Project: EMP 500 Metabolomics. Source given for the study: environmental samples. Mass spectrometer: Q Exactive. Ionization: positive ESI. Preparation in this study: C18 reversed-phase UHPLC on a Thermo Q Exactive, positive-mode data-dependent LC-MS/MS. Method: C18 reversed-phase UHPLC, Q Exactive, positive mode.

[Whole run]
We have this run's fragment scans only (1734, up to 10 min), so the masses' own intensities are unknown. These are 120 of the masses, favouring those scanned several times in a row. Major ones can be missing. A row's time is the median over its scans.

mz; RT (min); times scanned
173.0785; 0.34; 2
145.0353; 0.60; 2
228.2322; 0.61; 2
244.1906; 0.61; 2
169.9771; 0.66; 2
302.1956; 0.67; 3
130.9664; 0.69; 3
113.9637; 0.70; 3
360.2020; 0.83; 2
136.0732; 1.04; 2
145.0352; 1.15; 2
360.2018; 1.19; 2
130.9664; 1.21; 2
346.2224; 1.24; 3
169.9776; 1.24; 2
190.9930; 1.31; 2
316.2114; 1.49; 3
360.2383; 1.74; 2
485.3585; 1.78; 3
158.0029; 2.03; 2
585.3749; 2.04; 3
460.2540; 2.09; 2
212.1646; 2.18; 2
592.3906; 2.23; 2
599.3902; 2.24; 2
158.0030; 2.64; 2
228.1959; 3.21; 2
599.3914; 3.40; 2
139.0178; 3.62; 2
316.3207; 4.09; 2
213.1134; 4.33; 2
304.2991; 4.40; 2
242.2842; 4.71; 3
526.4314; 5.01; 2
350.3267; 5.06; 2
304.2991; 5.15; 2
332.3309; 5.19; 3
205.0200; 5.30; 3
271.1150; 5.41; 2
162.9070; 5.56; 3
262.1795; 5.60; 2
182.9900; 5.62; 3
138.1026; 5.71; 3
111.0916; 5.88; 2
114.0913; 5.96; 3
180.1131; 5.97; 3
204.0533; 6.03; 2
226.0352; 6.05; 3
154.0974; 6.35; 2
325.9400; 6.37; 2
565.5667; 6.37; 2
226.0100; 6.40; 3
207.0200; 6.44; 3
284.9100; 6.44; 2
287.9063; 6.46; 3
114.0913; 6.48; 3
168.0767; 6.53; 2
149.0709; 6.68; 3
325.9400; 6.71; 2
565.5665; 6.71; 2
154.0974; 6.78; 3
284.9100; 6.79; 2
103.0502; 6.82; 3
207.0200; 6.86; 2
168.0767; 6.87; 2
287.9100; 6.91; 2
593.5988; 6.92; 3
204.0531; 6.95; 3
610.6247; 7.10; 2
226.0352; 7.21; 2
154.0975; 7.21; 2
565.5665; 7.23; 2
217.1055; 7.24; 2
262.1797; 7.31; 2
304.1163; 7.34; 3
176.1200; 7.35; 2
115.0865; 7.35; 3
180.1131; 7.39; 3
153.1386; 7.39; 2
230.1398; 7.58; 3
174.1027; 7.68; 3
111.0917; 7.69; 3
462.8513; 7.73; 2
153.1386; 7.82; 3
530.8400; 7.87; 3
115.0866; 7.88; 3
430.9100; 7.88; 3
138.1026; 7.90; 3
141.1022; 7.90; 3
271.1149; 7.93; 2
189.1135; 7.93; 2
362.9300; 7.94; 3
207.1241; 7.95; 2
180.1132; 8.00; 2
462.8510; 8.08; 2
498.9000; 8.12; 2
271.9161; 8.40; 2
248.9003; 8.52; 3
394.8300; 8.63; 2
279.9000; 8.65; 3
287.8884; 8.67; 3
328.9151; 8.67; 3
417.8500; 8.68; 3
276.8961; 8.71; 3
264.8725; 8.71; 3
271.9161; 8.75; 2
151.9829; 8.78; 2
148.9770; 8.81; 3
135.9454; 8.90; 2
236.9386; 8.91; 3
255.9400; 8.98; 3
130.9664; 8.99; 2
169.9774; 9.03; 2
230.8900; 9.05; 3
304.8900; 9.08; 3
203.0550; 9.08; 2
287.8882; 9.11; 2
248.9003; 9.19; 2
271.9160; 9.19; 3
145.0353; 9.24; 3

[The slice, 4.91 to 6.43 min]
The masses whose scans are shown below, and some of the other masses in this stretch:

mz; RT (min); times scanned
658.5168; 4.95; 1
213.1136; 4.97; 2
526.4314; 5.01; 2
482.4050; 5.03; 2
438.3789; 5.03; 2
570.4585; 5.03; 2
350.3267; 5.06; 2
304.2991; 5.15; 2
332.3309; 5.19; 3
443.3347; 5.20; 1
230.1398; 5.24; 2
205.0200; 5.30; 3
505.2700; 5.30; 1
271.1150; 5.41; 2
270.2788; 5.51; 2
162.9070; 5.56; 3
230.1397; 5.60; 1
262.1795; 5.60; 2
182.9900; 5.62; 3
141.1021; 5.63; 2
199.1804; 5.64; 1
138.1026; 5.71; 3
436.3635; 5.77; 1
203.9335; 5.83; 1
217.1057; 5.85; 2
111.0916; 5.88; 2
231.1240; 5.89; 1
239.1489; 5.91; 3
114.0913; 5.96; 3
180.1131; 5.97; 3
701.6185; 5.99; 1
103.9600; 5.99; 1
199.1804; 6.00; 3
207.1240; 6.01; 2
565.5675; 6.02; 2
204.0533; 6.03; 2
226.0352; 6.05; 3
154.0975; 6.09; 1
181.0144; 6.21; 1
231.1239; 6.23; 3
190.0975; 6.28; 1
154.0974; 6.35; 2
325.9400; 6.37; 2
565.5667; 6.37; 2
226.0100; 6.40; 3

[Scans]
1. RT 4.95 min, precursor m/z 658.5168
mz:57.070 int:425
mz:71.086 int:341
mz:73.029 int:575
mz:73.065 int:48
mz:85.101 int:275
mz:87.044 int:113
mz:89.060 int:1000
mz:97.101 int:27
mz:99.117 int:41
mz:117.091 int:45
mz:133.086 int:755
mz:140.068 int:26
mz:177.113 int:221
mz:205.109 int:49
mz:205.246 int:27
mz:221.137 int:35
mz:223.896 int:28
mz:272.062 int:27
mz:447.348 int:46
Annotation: Small ions: 89.060 C4H9O2+, 87.044 C4H7O2+, 85.101 C6H13+, 73.029 C3H5O2+, 71.086 C5H11+, 57.070 C4H9+. Often a marker: 89.060 (polyethylene glycol unit); isomers are possible.

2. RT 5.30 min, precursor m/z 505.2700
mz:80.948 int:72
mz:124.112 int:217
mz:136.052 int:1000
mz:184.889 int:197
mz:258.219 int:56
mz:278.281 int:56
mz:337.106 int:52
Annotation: Tentative formulas, best first: C30H37N2O5+, score 0.31. Small ions: 124.112 C8H14N+.

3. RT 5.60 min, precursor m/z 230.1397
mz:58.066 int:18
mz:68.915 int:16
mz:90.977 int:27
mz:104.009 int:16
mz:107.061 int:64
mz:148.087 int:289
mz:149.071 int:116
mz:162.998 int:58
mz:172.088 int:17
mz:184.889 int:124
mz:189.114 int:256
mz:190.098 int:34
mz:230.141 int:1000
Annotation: Composition C12H16N5+; not identified further.
Assigned peaks: 230.141 = C12H16N5+ precursor; 189.114 = C10H13N4+; 172.088 = C10H10N3+; 148.087 = C8H10N3+; 107.061 = C6H7N2+; 58.066 = C3H8N+

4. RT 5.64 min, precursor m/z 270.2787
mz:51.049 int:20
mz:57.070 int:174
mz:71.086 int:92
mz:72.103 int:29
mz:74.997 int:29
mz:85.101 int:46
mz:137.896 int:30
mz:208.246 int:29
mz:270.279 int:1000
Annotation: Composition C17H36NO+; not identified further.
Assigned peaks: 270.279 = C17H36NO+ precursor; 85.101 = C6H13+; 71.086 = C5H11+; 57.070 = C4H9+

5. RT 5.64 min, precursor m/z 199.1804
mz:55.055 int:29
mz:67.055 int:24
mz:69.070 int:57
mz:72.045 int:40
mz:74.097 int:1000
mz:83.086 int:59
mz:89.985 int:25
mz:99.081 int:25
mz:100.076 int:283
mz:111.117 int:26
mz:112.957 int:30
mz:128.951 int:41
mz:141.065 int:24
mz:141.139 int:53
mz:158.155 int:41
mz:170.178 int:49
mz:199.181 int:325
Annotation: Likely formula C11H22N2O ([M+H]+, ion C11H23N2O+). Likely class: Organic carbonic acids and derivatives.
Assigned peaks: 199.181 = C11H23N2O+ precursor; 158.155 = C9H20NO+; 141.139 = C8H17N2+; 100.076 = C5H10NO+; 83.086 = C6H11+; 74.097 = C4H12N+; 72.045 = C3H6NO+; 69.070 = C5H9+
Structure candidates for C11H22N2O [M+H]+, most likely first: 3-cyclohexyl-1,1-diethylurea, CCN(CC)C(=O)NC1CCCCC1 0.20; other 0.80

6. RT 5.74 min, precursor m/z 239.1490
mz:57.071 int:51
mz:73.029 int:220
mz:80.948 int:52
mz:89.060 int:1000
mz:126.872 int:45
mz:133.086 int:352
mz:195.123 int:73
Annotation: Composition C10H23O6+; not identified further. Likely class: Organooxygen compounds.
Assigned peaks: 195.123 = C8H19O5+; 133.086 = C6H13O3+; 89.060 = C4H9O2+; 73.029 = C3H5O2+; 57.071 = C4H9+

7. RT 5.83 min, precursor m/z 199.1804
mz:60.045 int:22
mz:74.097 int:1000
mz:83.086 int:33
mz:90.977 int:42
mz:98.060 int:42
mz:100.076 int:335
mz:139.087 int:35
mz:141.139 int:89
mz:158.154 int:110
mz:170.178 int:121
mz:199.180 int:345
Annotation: Likely formula C11H22N2O ([M+H]+, ion C11H23N2O+).
Assigned peaks: 199.180 = C11H23N2O+ precursor; 158.154 = C9H20NO+; 141.139 = C8H17N2+; 100.076 = C5H10NO+; 98.060 = C5H8NO+; 74.097 = C4H12N+
Structure candidates for C11H22N2O [M+H]+, most likely first: 3-cyclohexyl-1,1-diethylurea, CCN(CC)C(=O)NC1CCCCC1 0.36; other 0.64

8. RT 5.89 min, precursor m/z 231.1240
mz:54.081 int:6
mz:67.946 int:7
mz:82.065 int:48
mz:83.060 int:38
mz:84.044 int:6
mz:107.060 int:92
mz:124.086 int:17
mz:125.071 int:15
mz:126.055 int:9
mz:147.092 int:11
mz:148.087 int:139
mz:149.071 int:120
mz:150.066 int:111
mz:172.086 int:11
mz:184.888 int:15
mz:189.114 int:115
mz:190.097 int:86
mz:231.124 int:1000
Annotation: Composition C12H15N4O+; not identified further.
Assigned peaks: 231.124 = C12H15N4O+ precursor; 190.097 = C10H12N3O+; 189.114 = C10H13N4+; 172.086 = C10H10N3+; 150.066 = C7H8N3O+; 149.071 = C8H9N2O+; 148.087 = C8H10N3+; 147.092 = C9H11N2+; 125.071 = C6H9N2O+; 124.086 = C6H10N3+; 107.060 = C6H7N2+; 84.044 = C4H6NO+; 83.060 = C4H7N2+; 82.065 = C5H8N+

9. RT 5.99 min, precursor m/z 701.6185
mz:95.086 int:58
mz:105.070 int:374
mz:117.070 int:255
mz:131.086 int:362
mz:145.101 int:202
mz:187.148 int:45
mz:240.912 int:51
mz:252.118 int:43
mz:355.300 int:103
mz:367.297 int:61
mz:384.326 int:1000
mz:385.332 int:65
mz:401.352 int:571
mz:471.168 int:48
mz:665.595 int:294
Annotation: Tentatively CCCCCCC(O)CCCCCCCCCCC(=O)NCc1cccc(CNC(=O)CCCCCCCCCCC(O)CCCCCC)c1 or a related isomer (C44H80N2O4, [M+H]+). Likely class: Fatty Acyls.
Assigned peaks: 665.595 = C44H77N2O2+; 401.352 = C26H45N2O+; 384.326 = C26H42NO+; 367.297 = C21H39N2O3+; 355.300 = C25H39O+; 187.148 = C14H19+; 145.101 = C11H13+; 131.086 = C10H11+; 117.070 = C9H9+; 105.070 = C8H9+; 95.086 = C7H11+

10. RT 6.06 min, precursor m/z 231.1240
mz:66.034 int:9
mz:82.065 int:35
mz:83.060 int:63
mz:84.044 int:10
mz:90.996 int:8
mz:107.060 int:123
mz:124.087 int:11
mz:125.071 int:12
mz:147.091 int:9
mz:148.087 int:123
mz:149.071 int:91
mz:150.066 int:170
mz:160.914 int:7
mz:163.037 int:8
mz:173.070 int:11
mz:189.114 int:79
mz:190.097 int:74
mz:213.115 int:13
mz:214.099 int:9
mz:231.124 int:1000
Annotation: Composition C12H15N4O+; not identified further.
Assigned peaks: 231.124 = C12H15N4O+ precursor; 214.099 = C12H12N3O+; 190.097 = C10H12N3O+; 189.114 = C10H13N4+; 173.070 = C10H9N2O+; 150.066 = C7H8N3O+; 149.071 = C8H9N2O+; 148.087 = C8H10N3+; 147.091 = C9H11N2+; 125.071 = C6H9N2O+; 124.087 = C6H10N3+; 107.060 = C6H7N2+; 84.044 = C4H6NO+; 83.060 = C4H7N2+; 82.065 = C5H8N+; 66.034 = C4H4N+

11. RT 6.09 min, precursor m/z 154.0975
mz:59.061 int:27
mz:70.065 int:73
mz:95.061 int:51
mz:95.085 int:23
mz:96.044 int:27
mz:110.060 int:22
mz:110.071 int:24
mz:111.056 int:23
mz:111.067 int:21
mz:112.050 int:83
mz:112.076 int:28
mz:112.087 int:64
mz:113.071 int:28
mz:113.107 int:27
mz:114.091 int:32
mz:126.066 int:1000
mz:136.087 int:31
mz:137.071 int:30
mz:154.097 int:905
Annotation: Likely formula C7H11N3O ([M+H]+, ion C7H12N3O+).
Assigned peaks: 154.097 = C7H12N3O+ precursor; 126.066 = C5H8N3O+; 112.087 = C5H10N3+; 112.050 = C4H6N3O+; 95.061 = C5H7N2+; 70.065 = C4H8N+
Structure candidates for C7H11N3O [M+H]+, most likely first: N-Acetylhistamine, CC(=O)NCCc1c[nH]cn1 0.22; other 0.78

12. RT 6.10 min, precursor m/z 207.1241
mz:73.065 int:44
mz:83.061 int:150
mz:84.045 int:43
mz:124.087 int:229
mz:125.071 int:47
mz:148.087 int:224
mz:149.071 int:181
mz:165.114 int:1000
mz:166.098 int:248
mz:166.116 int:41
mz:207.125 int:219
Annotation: Composition C10H15N4O+; not identified further.
Assigned peaks: 207.125 = C10H15N4O+ precursor; 166.098 = C8H12N3O+; 165.114 = C8H13N4+; 149.071 = C8H9N2O+; 148.087 = C8H10N3+; 125.071 = C6H9N2O+; 124.087 = C6H10N3+; 84.045 = C4H6NO+; 83.061 = C4H7N2+; 73.065 = C4H9O+

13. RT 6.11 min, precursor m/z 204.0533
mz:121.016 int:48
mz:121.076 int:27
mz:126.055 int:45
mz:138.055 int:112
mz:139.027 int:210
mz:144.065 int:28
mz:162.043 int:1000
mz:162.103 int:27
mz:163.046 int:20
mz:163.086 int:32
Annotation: Composition C8H11KN3O+; not identified further. Another ion of the same compound would help confirm this.
Assigned peaks: 162.043 = C6H9KN3+; 139.027 = C4H8KN2O+; 121.016 = C4H6KN2+

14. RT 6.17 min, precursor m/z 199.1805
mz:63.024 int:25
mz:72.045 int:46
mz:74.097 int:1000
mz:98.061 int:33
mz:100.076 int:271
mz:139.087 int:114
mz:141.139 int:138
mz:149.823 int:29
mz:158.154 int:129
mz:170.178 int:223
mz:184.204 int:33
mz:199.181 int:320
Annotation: Likely formula C11H22N2O ([M+H]+, ion C11H23N2O+).
Assigned peaks: 199.181 = C11H23N2O+ precursor; 158.154 = C9H20NO+; 141.139 = C8H17N2+; 100.076 = C5H10NO+; 74.097 = C4H12N+; 72.045 = C3H6NO+
Structure candidates for C11H22N2O [M+H]+, most likely first: 3-cyclohexyl-1,1-diethylurea, CCN(CC)C(=O)NC1CCCCC1 0.36; other 0.64

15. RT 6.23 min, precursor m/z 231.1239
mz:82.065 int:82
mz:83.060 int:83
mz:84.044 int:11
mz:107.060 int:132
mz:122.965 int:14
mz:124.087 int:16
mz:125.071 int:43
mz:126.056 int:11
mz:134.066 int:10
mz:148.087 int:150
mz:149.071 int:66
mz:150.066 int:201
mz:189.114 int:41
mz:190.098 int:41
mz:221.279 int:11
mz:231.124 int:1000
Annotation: Likely formula C12H14N4O ([M+H]+, ion C12H15N4O+).
Assigned peaks: 231.124 = C12H15N4O+ precursor; 190.098 = C10H12N3O+; 189.114 = C10H13N4+; 150.066 = C7H8N3O+; 149.071 = C8H9N2O+; 148.087 = C8H10N3+; 125.071 = C6H9N2O+; 124.087 = C6H10N3+; 107.060 = C6H7N2+; 84.044 = C4H6NO+; 83.060 = C4H7N2+; 82.065 = C5H8N+

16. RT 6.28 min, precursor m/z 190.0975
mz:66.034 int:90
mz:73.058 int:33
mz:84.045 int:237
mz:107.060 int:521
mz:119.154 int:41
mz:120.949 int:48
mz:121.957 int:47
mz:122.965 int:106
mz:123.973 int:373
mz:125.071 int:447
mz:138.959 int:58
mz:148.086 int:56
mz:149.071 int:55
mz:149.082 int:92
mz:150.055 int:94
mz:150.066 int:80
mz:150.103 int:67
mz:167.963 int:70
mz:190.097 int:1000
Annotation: Likely formula C10H11N3O ([M+H]+, ion C10H12N3O+).
Assigned peaks: 190.097 = C10H12N3O+ precursor; 150.066 = C7H8N3O+; 149.071 = C8H9N2O+; 148.086 = C8H10N3+; 125.071 = C6H9N2O+; 107.060 = C6H7N2+; 84.045 = C4H6NO+; 66.034 = C4H4N+
Structure candidates for C10H11N3O [M+H]+, most likely first: Cc1cc(C)n2c(=O)cc(C)nc2n1 (in silico) 0.20; other 0.80

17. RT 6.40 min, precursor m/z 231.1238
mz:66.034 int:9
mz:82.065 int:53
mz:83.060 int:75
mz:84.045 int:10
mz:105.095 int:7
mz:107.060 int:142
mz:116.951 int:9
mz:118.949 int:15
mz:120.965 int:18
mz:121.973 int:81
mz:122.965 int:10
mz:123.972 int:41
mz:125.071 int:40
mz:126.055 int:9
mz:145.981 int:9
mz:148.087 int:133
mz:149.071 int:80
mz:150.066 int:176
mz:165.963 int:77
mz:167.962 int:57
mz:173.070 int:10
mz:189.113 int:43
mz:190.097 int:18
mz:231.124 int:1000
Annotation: Likely formula C12H14N4O ([M+H]+, ion C12H15N4O+).
Assigned peaks: 231.124 = C12H15N4O+ precursor; 190.097 = C10H12N3O+; 189.113 = C10H13N4+; 150.066 = C7H8N3O+; 149.071 = C8H9N2O+; 148.087 = C8H10N3+; 125.071 = C6H9N2O+; 107.060 = C6H7N2+; 84.045 = C4H6NO+; 83.060 = C4H7N2+; 82.065 = C5H8N+; 66.034 = C4H4N+
Structure candidates for C12H14N4O [M+H]+, most likely first: Cc1cc(-n2c(C)nc(C)cc2=O)nc(C)n1 (in silico) 0.06; Cc1cc(N2N=C(C3CC3)CC2=O)nc(C)n1 0.04; other 0.90

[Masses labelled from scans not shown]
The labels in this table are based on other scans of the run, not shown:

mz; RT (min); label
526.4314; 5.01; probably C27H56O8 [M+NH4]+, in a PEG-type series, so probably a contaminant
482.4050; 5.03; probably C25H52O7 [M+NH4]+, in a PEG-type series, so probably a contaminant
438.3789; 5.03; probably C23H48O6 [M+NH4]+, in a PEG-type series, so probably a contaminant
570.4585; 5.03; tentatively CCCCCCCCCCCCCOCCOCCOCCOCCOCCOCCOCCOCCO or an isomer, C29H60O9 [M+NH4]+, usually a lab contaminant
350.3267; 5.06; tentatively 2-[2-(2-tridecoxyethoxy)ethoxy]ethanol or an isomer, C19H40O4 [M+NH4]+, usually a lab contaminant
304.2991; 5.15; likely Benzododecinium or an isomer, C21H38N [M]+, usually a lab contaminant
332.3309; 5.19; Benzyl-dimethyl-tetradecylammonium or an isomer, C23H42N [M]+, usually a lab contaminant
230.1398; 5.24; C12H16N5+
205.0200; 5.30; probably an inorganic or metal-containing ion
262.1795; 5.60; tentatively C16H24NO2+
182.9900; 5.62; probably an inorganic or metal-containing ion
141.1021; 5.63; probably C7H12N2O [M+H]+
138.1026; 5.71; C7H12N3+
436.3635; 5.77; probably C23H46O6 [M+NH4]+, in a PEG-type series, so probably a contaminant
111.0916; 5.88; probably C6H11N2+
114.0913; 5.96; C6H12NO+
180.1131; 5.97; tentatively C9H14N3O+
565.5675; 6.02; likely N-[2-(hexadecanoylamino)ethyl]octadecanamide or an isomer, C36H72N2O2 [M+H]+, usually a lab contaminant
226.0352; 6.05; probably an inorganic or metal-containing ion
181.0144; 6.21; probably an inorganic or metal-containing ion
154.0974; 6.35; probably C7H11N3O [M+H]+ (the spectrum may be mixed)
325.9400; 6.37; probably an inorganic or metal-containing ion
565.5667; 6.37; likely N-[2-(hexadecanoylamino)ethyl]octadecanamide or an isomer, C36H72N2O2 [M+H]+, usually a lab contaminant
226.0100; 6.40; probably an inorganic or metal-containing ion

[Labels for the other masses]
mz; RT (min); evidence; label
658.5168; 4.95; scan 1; unknown
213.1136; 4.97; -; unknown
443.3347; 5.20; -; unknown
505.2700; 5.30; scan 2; unknown
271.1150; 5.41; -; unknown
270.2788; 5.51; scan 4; C17H36NO+
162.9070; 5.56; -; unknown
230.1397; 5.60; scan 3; C12H16N5+
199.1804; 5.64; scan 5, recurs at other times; probably C11H22N2O [M+H]+ (perhaps background, or a peak's tail)
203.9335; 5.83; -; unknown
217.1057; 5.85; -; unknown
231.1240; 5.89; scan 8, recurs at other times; C12H15N4O+ (perhaps background, or a peak's tail)
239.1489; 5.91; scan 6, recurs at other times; C10H23O6+ (perhaps background, or a peak's tail)
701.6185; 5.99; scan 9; tentatively CCCCCCC(O)CCCCCCCCCCC(=O)NCc1cccc(CNC(=O)CCCCCCCCCCC(O)CCCCCC)c1 or an isomer, C44H80N2O4 [M+H]+, usually a lab contaminant
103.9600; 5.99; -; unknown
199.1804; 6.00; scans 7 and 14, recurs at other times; probably C11H22N2O [M+H]+ (perhaps background, or a peak's tail)
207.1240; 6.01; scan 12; C10H15N4O+
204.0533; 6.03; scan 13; probably C8H11KN3O+
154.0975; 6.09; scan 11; probably C7H11N3O [M+H]+
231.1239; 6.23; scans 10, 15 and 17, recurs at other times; probably C12H14N4O [M+H]+ (perhaps background, or a peak's tail)
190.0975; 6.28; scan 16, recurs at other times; probably C10H11N3O [M+H]+ (perhaps background, or a peak's tail)